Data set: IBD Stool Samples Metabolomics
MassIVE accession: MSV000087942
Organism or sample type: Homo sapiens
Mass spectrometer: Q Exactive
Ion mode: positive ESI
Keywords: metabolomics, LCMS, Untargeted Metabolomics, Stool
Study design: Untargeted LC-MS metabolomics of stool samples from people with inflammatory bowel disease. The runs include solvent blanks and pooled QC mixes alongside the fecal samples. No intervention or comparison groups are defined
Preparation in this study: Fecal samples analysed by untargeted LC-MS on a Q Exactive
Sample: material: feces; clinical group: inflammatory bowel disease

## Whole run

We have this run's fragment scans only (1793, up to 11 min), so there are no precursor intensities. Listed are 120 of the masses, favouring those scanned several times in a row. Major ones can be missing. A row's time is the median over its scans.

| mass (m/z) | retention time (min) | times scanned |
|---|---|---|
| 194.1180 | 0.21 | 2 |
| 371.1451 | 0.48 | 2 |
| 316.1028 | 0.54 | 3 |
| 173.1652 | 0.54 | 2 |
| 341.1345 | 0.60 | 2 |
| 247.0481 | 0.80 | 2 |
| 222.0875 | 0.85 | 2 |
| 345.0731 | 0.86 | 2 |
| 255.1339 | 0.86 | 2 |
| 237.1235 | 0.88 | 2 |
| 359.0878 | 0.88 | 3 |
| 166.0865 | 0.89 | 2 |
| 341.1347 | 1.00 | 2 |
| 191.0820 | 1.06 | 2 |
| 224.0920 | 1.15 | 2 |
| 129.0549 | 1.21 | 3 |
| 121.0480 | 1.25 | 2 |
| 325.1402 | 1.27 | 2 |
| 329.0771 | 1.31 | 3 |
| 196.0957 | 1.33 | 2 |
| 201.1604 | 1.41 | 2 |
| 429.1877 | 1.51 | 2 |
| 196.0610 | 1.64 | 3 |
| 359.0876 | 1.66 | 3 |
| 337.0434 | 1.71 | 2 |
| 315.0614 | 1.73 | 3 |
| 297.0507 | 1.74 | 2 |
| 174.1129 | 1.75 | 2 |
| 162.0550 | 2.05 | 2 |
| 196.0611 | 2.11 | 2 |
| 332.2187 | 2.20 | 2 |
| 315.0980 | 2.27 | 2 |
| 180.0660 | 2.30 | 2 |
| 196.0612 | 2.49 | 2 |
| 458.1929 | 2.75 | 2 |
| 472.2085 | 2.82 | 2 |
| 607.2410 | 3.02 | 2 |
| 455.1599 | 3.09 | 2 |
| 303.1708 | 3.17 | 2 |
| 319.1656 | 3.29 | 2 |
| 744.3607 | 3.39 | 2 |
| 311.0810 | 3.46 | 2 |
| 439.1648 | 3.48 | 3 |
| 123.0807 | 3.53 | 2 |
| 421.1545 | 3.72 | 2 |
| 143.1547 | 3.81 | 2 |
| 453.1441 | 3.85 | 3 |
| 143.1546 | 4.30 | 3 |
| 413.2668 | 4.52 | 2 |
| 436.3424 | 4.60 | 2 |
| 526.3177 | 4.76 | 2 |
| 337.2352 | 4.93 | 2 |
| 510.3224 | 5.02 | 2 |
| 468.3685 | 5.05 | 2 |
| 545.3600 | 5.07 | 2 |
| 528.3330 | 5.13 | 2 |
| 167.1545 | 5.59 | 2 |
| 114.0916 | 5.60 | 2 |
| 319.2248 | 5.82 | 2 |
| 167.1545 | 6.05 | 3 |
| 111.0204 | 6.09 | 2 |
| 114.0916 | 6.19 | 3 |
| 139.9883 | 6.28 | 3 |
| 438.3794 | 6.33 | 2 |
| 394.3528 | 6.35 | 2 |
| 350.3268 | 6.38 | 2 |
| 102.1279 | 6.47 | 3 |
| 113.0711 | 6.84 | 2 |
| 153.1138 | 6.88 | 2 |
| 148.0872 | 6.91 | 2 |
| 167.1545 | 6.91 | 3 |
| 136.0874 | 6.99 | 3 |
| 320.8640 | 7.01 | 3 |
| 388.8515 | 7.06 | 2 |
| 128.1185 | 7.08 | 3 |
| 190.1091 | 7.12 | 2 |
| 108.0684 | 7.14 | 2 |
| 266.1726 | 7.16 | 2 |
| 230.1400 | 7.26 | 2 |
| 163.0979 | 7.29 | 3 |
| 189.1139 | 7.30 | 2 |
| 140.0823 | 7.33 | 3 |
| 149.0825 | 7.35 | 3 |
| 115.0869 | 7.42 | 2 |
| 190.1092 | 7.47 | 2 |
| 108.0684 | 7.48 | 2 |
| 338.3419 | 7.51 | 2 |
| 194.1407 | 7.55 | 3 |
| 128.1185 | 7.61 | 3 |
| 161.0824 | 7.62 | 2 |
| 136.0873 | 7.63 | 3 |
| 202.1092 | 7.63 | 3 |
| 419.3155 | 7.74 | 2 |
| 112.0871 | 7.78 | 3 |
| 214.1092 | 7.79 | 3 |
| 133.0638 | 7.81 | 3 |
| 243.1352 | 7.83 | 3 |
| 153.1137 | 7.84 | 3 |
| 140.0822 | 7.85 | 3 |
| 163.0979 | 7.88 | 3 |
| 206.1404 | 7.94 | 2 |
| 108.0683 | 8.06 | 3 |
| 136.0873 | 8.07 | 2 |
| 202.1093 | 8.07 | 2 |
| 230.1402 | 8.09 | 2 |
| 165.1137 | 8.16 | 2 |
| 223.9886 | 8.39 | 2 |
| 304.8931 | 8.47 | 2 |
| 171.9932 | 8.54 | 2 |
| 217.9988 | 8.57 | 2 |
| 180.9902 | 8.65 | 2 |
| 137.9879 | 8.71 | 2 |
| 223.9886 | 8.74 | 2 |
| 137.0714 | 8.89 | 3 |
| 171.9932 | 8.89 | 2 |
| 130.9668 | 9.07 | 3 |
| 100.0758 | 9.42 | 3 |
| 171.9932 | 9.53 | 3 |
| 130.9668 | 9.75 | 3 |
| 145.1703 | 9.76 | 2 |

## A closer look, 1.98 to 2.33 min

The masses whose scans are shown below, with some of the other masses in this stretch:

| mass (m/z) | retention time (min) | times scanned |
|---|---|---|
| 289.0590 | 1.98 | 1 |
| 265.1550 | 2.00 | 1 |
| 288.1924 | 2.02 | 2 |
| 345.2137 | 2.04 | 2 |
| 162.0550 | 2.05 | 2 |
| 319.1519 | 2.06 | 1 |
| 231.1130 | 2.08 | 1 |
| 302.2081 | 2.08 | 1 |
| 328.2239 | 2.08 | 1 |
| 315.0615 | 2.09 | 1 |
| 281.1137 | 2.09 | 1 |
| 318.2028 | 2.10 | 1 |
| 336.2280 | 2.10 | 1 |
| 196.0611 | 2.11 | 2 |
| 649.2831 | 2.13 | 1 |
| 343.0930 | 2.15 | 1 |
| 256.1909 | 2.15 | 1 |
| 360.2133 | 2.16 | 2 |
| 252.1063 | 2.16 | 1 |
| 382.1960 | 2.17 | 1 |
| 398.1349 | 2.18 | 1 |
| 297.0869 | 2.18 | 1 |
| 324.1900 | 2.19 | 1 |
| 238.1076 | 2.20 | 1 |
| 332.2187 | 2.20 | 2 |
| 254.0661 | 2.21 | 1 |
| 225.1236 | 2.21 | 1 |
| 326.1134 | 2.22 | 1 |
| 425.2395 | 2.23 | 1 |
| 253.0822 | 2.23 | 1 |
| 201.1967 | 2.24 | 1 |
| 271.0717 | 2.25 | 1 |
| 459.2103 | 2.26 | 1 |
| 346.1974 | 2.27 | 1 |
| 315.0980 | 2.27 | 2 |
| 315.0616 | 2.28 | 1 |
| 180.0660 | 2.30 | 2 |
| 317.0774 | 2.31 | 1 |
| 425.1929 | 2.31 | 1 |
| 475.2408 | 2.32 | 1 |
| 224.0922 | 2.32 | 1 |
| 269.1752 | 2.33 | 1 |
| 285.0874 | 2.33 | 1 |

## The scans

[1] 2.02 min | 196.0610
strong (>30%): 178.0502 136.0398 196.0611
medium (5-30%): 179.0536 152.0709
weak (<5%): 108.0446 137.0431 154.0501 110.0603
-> The ion is C9H10NO4+. (p = 1.00).
Fragment ions:
  196.0611 C9H10NO4+ (precursor)
  178.0502 C9H8NO3+ loss of H2O
  152.0709 C8H10NO2+ loss of CO2
  136.0398 C7H6NO2+ loss of C2H4O2
  108.0446 C6H6NO+ loss of C3H4O3

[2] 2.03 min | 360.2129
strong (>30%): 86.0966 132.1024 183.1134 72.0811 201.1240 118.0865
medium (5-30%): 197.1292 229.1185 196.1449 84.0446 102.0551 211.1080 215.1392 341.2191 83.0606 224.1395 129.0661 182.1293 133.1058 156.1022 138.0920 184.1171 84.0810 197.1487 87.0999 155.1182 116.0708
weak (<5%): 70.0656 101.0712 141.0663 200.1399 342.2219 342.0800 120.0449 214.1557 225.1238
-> Tentatively Glu-Val-Leu, CC(C)CC(NC(=O)C(NC(=O)C(N)CCC(=O)O)C(C)C)C(=O)O or a related isomer (C16H29N3O6, [M+H]+). (p = 0.52). Likely class: Polypeptides.
Fragment ions:
  229.1185 C10H17N2O4+ loss of C6H13NO2
  224.1395 C11H18N3O2+ loss of C5H12O4
  215.1392 C10H19N2O3+ loss of C6H11NO3
  214.1557 C10H20N3O2+ loss of C6H10O4
  211.1080 C10H15N2O3+ loss of C6H15NO3
  201.1240 C9H17N2O3+ loss of C7H13NO3
  200.1399 C9H18N3O2+ loss of C7H12O4
  197.1292 C10H17N2O2+ loss of C6H13NO4
  196.1449 C10H18N3O+ loss of C6H12O5
  183.1134 C9H15N2O2+ loss of C7H15NO4
  182.1293 C9H16N3O+ loss of C7H14O5
  156.1022 C8H14NO2+
  155.1182 C8H15N2O+
  141.0663 C6H9N2O2+
  138.0920 C8H12NO+
  132.1024 C6H14NO2+
  129.0661 C5H9N2O2+
  120.0449 C7H6NO+
  118.0865 C5H12NO2+
  116.0708 C5H10NO2+
  102.0551 C4H8NO2+
  101.0712 C4H9N2O+
  86.0966 C5H12N+
  84.0810 C5H10N+
  84.0446 C4H6NO+
  83.0606 C4H7N2+
  72.0811 C4H10N+
  70.0656 C4H8N+

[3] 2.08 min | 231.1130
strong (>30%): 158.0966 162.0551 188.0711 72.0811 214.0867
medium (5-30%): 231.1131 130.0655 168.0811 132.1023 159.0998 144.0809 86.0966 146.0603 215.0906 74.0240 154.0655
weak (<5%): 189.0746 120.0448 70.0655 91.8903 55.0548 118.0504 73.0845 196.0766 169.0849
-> Formula C13H14N2O2, ion [M+H]+. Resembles Tetrahydroharman-3-carboxylic acid ([nH]1c2c(c3ccccc13)CC(C(=O)O)NC2C) but not peak for peak; possibly an isomer.
Fragment ions:
  231.1131 C13H15N2O2+ (precursor)
  214.0867 C13H12NO2+ loss of NH3
  196.0766 C13H10NO+ loss of H2O + NH3
  188.0711 C11H10NO2+ loss of C2H5N
  168.0811 C12H10N+ loss of CH5NO2
  158.0966 C11H12N+ loss of C2H3NO2
  154.0655 C11H8N+ loss of C2H7NO2
  146.0603 C9H8NO+ loss of C4H7NO
  144.0809 C10H10N+ loss of C3H5NO2
  130.0655 C9H8N+ loss of C4H7NO2
  74.0240 C2H4NO2+ loss of C11H11N

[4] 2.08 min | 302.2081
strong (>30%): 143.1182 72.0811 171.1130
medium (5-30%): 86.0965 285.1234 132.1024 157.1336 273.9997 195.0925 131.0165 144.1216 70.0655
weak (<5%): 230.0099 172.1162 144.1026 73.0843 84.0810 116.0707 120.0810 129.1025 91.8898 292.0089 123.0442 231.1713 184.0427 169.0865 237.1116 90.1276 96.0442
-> Likely formula C14H27N3O4 ([M+H]+, ion C14H28N3O4+). (p = 0.97).
Fragment ions:
  171.1130 C8H15N2O2+ loss of C6H13NO2
  157.1336 C8H17N2O+ loss of C6H11NO3
  144.1026 C7H14NO2+ loss of C7H14N2O2
  143.1182 C7H15N2O+ loss of C7H13NO3
  132.1024 C6H14NO2+ loss of C8H14N2O2
  86.0965 C5H12N+
  72.0811 C4H10N+
  70.0655 C4H8N+
Candidates for C14H27N3O4 [M+H]+, with the chance of each:
  0.17 Ala-Val-Ile, CCC(C)C(NC(=O)C(NC(=O)C(C)N)C(C)C)C(=O)O
  0.12 Ala-Val-Leu, CC(C)CC(NC(=O)C(NC(=O)C(C)N)C(C)C)C(=O)O
  0.71 none of these

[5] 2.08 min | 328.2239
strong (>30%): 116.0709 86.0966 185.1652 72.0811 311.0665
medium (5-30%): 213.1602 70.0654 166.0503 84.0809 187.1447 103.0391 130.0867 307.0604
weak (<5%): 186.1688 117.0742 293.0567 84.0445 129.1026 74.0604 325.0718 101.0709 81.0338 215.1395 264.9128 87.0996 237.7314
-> Likely formula C16H29N3O4 ([M+H]+, ion C16H30N3O4+). (p = 0.96). Likely class: Carboxylic acids and derivatives.
Fragment ions:
  213.1602 C11H21N2O2+ loss of C5H9NO2
  187.1447 C9H19N2O2+ loss of C7H11NO2
  185.1652 C10H21N2O+ loss of C6H9NO3
  166.0503 C8H8NO3+
  130.0867 C6H12NO2+ loss of C10H18N2O2
  116.0709 C5H10NO2+
  103.0391 C4H7O3+
  86.0966 C5H12N+
  84.0809 C5H10N+
  72.0811 C4H10N+
  70.0654 C4H8N+
Candidates for C16H29N3O4 [M+H]+, with the chance of each:
  0.10 Ile-Val-Pro, CCC(C)C(N)C(=O)NC(C(=O)N1CCCC1C(=O)O)C(C)C
  0.08 Val-Ile-Pro, CCC(C)C(NC(=O)C(N)C(C)C)C(=O)N1CCCC1C(=O)O
  0.06 Leu-Val-Pro, CC(C)CC(N)C(=O)NC(C(=O)N1CCCC1C(=O)O)C(C)C
  0.04 Val-Leu-Pro, CC(C)CC(NC(=O)C(N)C(C)C)C(=O)N1CCCC1C(=O)O
  0.72 none of these

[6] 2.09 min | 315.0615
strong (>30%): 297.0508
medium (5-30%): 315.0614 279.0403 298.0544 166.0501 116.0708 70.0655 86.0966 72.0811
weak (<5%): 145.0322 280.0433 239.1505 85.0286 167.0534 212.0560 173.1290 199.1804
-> Likely formula C15H10N2O6 ([M+H]+, ion C15H11N2O6+). (p = 0.91).
Fragment ions:
  315.0614 C15H11N2O6+ (precursor)
  297.0508 C15H9N2O5+ loss of H2O

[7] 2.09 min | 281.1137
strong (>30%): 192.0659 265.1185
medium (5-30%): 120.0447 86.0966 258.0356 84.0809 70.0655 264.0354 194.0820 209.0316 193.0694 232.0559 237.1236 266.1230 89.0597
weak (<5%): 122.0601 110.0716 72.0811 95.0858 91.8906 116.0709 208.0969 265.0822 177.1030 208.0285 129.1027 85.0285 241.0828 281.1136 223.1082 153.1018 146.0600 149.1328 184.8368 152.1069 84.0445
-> Ion formula probably C13H17N2O5+. (p = 0.53).
Fragment ions:
  281.1136 C13H17N2O5+ (precursor)
  265.0822 C12H13N2O5+ loss of CH4
  241.0828 C10H13N2O5+ loss of C3H4
  237.1236 C12H17N2O3+ loss of CO2
  223.1082 C11H15N2O3+ loss of C2H2O2
  208.0969 C11H14NO3+ loss of C2H3NO2
  194.0820 C10H12NO3+ loss of C3H5NO2
  192.0659 C10H10NO3+ loss of C3H7NO2
  177.1030 C10H13N2O+ loss of C3H4O4
  153.1018 C8H13N2O+ loss of C5H4O4
  129.1027 C6H13N2O+ loss of C7H4O4
  122.0601 C7H8NO+ loss of C6H9NO4
  120.0447 C7H6NO+ loss of C6H11NO4
  116.0709 C5H10NO2+ loss of C8H7NO3
  95.0858 C7H11+ loss of C6H6N2O5
  89.0597 C4H9O2+ loss of C9H8N2O3
  86.0966 C5H12N+ loss of C8H5NO5
  85.0285 C4H5O2+ loss of C9H12N2O3
  84.0809 C5H10N+ loss of C8H7NO5
  72.0811 C4H10N+
  70.0655 C4H8N+

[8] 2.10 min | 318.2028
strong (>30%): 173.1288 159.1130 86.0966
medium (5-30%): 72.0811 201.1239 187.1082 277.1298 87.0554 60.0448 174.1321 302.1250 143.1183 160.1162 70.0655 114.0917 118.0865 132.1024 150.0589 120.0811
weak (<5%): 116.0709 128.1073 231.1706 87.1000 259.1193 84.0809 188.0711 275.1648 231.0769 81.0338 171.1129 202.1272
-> Likely formula C14H27N3O5 ([M+H]+, ion C14H28N3O5+). (p = 0.97).
Fragment ions:
  231.1706 C11H23N2O3+ loss of C3H5NO2
  201.1239 C9H17N2O3+ loss of C5H11NO2
  187.1082 C8H15N2O3+ loss of C6H13NO2
  173.1288 C8H17N2O2+ loss of C6H11NO3
  159.1130 C7H15N2O2+ loss of C7H13NO3
  143.1183 C7H15N2O+ loss of C7H13NO4
  132.1024 C6H14NO2+ loss of C8H14N2O3
  128.1073 C7H14NO+ loss of C7H14N2O4
  120.0811 C8H10N+
  118.0865 C5H12NO2+
  116.0709 C5H10NO2+
  114.0917 C6H12NO+
  87.0554 C3H7N2O+
  86.0966 C5H12N+
  72.0811 C4H10N+
  70.0655 C4H8N+
  60.0448 C2H6NO+
Candidates for C14H27N3O5 [M+H]+, with the chance of each:
  0.20 Ser-Val-Ile, CCC(C)C(NC(=O)C(NC(=O)C(N)CO)C(C)C)C(=O)O
  0.15 Ser-Val-Leu, CC(C)CC(NC(=O)C(NC(=O)C(N)CO)C(C)C)C(=O)O
  0.07 Ser-Leu-Val, CC(C)CC(NC(=O)C(N)CO)C(=O)NC(C(=O)O)C(C)C
  0.58 none of these

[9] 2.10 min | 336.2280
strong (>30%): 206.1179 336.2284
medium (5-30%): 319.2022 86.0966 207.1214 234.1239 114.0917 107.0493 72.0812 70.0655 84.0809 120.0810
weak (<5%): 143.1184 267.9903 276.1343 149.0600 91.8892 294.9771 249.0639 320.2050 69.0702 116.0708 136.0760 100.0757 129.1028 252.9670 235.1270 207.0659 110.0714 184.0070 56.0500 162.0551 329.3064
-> Likely formula C18H29N3O3 ([M+H]+, ion C18H30N3O3+). (p = 0.73).
Fragment ions:
  336.2284 C18H30N3O3+ (precursor)
  319.2022 C18H27N2O3+ loss of NH3
  234.1239 C12H16N3O2+ loss of C6H14O
  206.1179 C12H16NO2+ loss of C6H14N2O
  143.1184 C7H15N2O+ loss of C11H15NO2
  120.0810 C8H10N+
  114.0917 C6H12NO+
  107.0493 C7H7O+
  86.0966 C5H12N+
  84.0809 C5H10N+
  72.0812 C4H10N+
  70.0655 C4H8N+
Candidates for C18H29N3O3 [M+H]+, with the chance of each:
  0.15 CC(=O)NCCCCNCCCNC(=O)CCc1ccc(O)cc1 (in silico)
  0.03 CC(=O)NCCCNCCCCNC(=O)CCc1ccc(O)cc1 (in silico)
  0.82 none of these

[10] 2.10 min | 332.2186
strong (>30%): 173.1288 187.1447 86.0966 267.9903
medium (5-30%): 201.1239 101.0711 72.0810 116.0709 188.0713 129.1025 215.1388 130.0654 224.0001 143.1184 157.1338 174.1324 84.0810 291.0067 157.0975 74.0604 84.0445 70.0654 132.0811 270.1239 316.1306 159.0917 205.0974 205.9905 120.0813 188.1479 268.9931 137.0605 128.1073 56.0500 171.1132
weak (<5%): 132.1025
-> Likely formula C15H29N3O5 ([M+H]+, ion C15H30N3O5+). (p = 0.95).
Fragment ions:
  215.1388 C10H19N2O3+ loss of C5H11NO2
  201.1239 C9H17N2O3+ loss of C6H13NO2
  187.1447 C9H19N2O2+ loss of C6H11NO3
  173.1288 C8H17N2O2+ loss of C7H13NO3
  171.1132 C8H15N2O2+ loss of C7H15NO3
  159.0917 C10H11N2+
  157.1338 C8H17N2O+ loss of C7H13NO4
  157.0975 C7H13N2O2+ loss of C8H17NO3
  143.1184 C7H15N2O+ loss of C8H15NO4
  137.0605 C8H9O2+
  132.1025 C6H14NO2+
  132.0811 C9H10N+
  130.0654 C9H8N+
  129.1025 C6H13N2O+
  128.1073 C7H14NO+
  120.0813 C8H10N+
  116.0709 C5H10NO2+
  101.0711 C4H9N2O+
  86.0966 C5H12N+
  84.0810 C5H10N+
  84.0445 C4H6NO+
  74.0604 C3H8NO+
  72.0810 C4H10N+
  70.0654 C4H8N+
  56.0500 C3H6N+

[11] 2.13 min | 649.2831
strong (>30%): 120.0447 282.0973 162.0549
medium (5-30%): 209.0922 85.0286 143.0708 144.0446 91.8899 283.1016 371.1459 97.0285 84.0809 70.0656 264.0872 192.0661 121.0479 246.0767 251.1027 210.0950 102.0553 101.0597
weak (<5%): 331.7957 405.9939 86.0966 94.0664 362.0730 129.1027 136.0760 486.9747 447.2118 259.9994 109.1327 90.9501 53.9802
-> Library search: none. Candidate ion formulas, none certain: C28H45N2O15+ 0.22. Low-mass fragments fit 143.0708 C7H11O3+, 102.0553 C4H8NO2+, 101.0597 C5H9O2+, 97.0285 C5H5O2+, 85.0286 C4H5O2+, 84.0809 C5H10N+, 70.0656 C4H8N+.

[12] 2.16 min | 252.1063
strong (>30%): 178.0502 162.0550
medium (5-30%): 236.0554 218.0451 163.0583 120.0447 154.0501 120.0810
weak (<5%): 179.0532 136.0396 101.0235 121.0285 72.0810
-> Ion formula probably C12H15N2O4+. What was isolated is the M+1 isotope of that ion. (p = 0.70)

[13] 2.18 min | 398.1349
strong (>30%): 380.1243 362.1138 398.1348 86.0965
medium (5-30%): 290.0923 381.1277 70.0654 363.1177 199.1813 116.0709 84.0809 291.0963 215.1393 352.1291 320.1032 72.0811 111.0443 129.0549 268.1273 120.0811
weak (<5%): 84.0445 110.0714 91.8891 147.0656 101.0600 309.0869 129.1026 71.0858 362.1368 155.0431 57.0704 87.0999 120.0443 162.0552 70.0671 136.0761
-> Ion formula probably C20H20N3O6+. (p = 0.61).
Fragment ions:
  398.1348 C20H20N3O6+ (precursor)
  380.1243 C20H18N3O5+ loss of H2O
  362.1138 C20H16N3O4+ loss of 2 H2O
  352.1291 C19H18N3O4+ loss of CH2O2
  320.1032 C18H14N3O3+ loss of C2H6O3
  290.0923 C17H12N3O2+ loss of C3H8O4
  147.0656 C6H11O4+
  129.0549 C6H9O3+
  120.0811 C8H10N+
  116.0709 C5H10NO2+
  111.0443 C6H7O2+
  110.0714 C5H8N3+
  86.0965 C5H12N+
  84.0809 C5H10N+
  84.0445 C4H6NO+
  72.0811 C4H10N+
  70.0654 C4H8N+

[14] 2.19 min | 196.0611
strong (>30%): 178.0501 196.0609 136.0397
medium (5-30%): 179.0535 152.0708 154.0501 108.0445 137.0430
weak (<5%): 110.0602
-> Likely formula C9H9NO4 ([M+H]+, ion C9H10NO4+). (p = 0.97).
Fragment ions:
  196.0609 C9H10NO4+ (precursor)
  178.0501 C9H8NO3+ loss of H2O
  154.0501 C7H8NO3+ loss of C2H2O
  152.0708 C8H10NO2+ loss of CO2
  136.0397 C7H6NO2+ loss of C2H4O2
  108.0445 C6H6NO+ loss of C3H4O3

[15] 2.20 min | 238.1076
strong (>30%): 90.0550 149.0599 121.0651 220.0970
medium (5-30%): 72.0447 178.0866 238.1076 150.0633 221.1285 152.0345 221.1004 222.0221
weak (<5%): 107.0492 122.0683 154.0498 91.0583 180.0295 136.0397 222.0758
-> The ion is C12H16NO4+. (p = 1.00). Likely class: Carboxylic acids and derivatives.
Fragment ions:
  238.1076 C12H16NO4+ (precursor)
  220.0970 C12H14NO3+ loss of H2O
  178.0866 C10H12NO2+ loss of C2H4O2
  152.0345 C7H6NO3+ loss of C5H10O
  149.0599 C9H9O2+ loss of C3H7NO2
  121.0651 C8H9O+ loss of C4H7NO3
  107.0492 C7H7O+ loss of C5H9NO3
  90.0550 C3H8NO2+ loss of C9H8O2
  72.0447 C3H6NO+ loss of C9H10O3

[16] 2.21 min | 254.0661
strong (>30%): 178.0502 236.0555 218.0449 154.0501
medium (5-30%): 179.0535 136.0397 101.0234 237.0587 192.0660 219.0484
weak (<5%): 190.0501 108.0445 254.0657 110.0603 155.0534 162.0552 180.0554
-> The ion is C11H12NO6+. (p = 1.00).
Fragment ions:
  254.0657 C11H12NO6+ (precursor)
  236.0555 C11H10NO5+ loss of H2O
  218.0449 C11H8NO4+ loss of 2 H2O
  192.0660 C10H10NO3+ loss of CH2O3
  190.0501 C10H8NO3+ loss of CH2O2 + H2O
  178.0502 C9H8NO3+ loss of C2H4O3
  154.0501 C7H8NO3+ loss of C4H4O3
  136.0397 C7H6NO2+ loss of C4H6O4
  108.0445 C6H6NO+ loss of C5H6O5
  101.0234 C4H5O3+ loss of C7H7NO3

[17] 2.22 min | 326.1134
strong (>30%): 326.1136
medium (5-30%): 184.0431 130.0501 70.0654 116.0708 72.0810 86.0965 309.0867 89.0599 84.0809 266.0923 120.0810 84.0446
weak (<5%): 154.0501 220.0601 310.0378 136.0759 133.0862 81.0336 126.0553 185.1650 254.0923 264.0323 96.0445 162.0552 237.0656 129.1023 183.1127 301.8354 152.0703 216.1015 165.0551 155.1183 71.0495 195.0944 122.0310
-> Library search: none. No confident formula. Neutral losses: NH3 to 309.0867, C2H4O2 to 266.0923. Low-mass fragments fit 155.1183 C8H15N2O+, 154.0501 C7H8NO3+, 136.0759 C8H10NO+, 133.0862 C6H13O3+, 130.0501 C5H8NO3+, 129.1023 C6H13N2O+, 126.0553 C6H8NO2+, 120.0810 C8H10N+, 116.0708 C5H10NO2+, 96.0445 C5H6NO+, 89.0599 C4H9O2+, 86.0965 C5H12N+, 84.0809 C5H10N+, 84.0446 C4H6NO+, 81.0336 C5H5O+, 72.0810 C4H10N+, 71.0495 C4H7O+, 70.0654 C4H8N+. Often a marker: 120.0810 (phenylalanine immonium), 89.0599 (polyethylene glycol unit), 86.0965 (leucine or isoleucine immonium); isomers are possible.

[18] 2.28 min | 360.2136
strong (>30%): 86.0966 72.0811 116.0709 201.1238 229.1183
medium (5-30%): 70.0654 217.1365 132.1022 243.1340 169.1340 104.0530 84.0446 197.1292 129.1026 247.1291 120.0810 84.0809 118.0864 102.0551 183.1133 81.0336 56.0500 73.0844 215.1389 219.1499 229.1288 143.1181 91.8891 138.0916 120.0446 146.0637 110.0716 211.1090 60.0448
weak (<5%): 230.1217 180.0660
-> Likely formula C16H29N3O6 ([M+H]+, ion C16H30N3O6+). (p = 0.95).
Fragment ions:
  247.1291 C10H19N2O5+ loss of C6H11NO
  243.1340 C11H19N2O4+ loss of C5H11NO2
  229.1183 C10H17N2O4+ loss of C6H13NO2
  219.1499 C13H19N2O+
  215.1389 C10H19N2O3+ loss of C6H11NO3
  211.1090 C10H15N2O3+ loss of C6H15NO3
  201.1238 C9H17N2O3+ loss of C7H13NO3
  197.1292 C10H17N2O2+ loss of C6H13NO4
  183.1133 C9H15N2O2+ loss of C7H15NO4
  180.0660 C9H10NO3+
  169.1340 C9H17N2O+ loss of C7H13NO5
  143.1181 C7H15N2O+
  138.0916 C8H12NO+
  132.1022 C6H14NO2+
  129.1026 C6H13N2O+
  120.0810 C8H10N+
  120.0446 C7H6NO+
  118.0864 C5H12NO2+
  116.0709 C5H10NO2+
  110.0716 C5H8N3+
  102.0551 C4H8NO2+
  86.0966 C5H12N+
  84.0809 C5H10N+
  84.0446 C4H6NO+
  81.0336 C5H5O+
  72.0811 C4H10N+
  70.0654 C4H8N+
  60.0448 C2H6NO+
  56.0500 C3H6N+

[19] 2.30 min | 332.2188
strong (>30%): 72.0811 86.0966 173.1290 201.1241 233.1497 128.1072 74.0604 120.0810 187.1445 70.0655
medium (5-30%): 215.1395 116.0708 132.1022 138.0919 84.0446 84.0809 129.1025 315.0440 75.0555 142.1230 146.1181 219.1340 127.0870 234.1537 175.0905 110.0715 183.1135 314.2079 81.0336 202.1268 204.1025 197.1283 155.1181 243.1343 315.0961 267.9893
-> Likely formula C15H29N3O5 ([M+H]+, ion C15H30N3O5+). (p = 0.96).
Fragment ions:
  314.2079 C15H28N3O4+ loss of H2O
  243.1343 C11H19N2O4+ loss of C4H11NO
  233.1497 C10H21N2O4+ loss of C5H9NO
  219.1340 C9H19N2O4+ loss of C6H11NO
  215.1395 C10H19N2O3+ loss of C5H11NO2
  204.1025 C12H14NO2+
  201.1241 C9H17N2O3+ loss of C6H13NO2
  197.1283 C10H17N2O2+ loss of C5H13NO3
  187.1445 C9H19N2O2+ loss of C6H11NO3
  183.1135 C9H15N2O2+ loss of C6H15NO3
  173.1290 C8H17N2O2+ loss of C7H13NO3
  155.1181 C8H15N2O+ loss of C7H15NO4
  146.1181 C7H16NO2+ loss of C8H14N2O3
  142.1230 C8H16NO+ loss of C7H14N2O4
  138.0919 C8H12NO+ loss of C7H18N2O4
  132.1022 C6H14NO2+
  129.1025 C6H13N2O+
  128.1072 C7H14NO+
  127.0870 C6H11N2O+
  120.0810 C8H10N+
  116.0708 C5H10NO2+
  110.0715 C5H8N3+
  86.0966 C5H12N+
  84.0809 C5H10N+
  84.0446 C4H6NO+
  81.0336 C5H5O+
  75.0555 C2H7N2O+
  74.0604 C3H8NO+
  72.0811 C4H10N+
  70.0655 C4H8N+
Candidates for C15H29N3O5 [M+H]+, with the chance of each:
  0.07 Leu-Thr-Val, CC(C)CC(N)C(=O)NC(C(=O)NC(C(=O)O)C(C)C)C(C)O
  0.07 Val-Thr-Leu, CC(C)CC(NC(=O)C(NC(=O)C(N)C(C)C)C(C)O)C(=O)O
  0.86 none of these

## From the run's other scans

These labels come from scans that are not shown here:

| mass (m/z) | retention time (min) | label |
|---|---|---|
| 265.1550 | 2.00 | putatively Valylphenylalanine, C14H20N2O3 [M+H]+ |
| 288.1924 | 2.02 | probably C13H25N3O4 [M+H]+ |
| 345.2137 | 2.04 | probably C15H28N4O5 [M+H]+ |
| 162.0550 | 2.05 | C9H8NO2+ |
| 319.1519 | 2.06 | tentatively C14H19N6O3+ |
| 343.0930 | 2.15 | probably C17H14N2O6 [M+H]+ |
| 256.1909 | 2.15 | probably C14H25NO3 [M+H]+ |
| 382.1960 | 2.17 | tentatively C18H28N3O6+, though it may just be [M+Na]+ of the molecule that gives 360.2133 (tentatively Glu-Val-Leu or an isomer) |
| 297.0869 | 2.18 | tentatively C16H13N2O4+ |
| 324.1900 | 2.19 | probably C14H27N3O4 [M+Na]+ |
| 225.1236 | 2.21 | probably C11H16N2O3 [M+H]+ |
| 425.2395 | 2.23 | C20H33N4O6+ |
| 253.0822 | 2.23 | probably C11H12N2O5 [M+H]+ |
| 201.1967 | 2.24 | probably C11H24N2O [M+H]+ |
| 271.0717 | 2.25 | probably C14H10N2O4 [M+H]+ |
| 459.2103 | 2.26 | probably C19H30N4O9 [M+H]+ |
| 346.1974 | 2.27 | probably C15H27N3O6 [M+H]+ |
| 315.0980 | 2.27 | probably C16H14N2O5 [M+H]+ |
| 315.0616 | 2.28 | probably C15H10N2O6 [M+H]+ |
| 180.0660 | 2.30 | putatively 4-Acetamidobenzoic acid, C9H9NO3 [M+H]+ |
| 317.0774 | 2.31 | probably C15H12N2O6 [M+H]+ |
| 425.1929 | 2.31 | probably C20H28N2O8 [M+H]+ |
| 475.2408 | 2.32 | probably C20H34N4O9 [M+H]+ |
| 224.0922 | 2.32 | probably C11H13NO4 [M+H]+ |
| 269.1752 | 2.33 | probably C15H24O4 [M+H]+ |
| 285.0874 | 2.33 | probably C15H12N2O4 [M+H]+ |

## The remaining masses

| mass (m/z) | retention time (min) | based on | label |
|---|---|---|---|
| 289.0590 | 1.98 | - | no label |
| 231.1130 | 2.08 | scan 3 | tentatively Tetrahydroharman-3-carboxylic acid or an isomer, C13H14N2O2 [M+H]+ |
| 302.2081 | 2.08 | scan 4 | probably C14H27N3O4 [M+H]+ |
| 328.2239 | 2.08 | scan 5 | probably C16H29N3O4 [M+H]+ |
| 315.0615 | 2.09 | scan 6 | probably C15H10N2O6 [M+H]+ |
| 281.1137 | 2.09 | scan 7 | tentatively C13H17N2O5+ |
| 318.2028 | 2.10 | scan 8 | probably C14H27N3O5 [M+H]+ |
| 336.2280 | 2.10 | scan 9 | probably C18H29N3O3 [M+H]+ |
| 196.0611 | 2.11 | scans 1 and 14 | probably C9H9NO4 [M+H]+ |
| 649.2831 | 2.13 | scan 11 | no label |
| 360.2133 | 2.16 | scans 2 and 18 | tentatively Glu-Val-Leu or an isomer, C16H29N3O6 [M+H]+ |
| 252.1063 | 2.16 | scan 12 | perhaps an isotope peak of C12H15N2O4+ |
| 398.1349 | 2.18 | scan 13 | tentatively C20H20N3O6+ |
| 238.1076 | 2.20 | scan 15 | C12H16NO4+ |
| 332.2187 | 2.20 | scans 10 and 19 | probably C15H29N3O5 [M+H]+ |
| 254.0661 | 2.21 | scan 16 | C11H12NO6+ |
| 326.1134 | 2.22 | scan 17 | no label |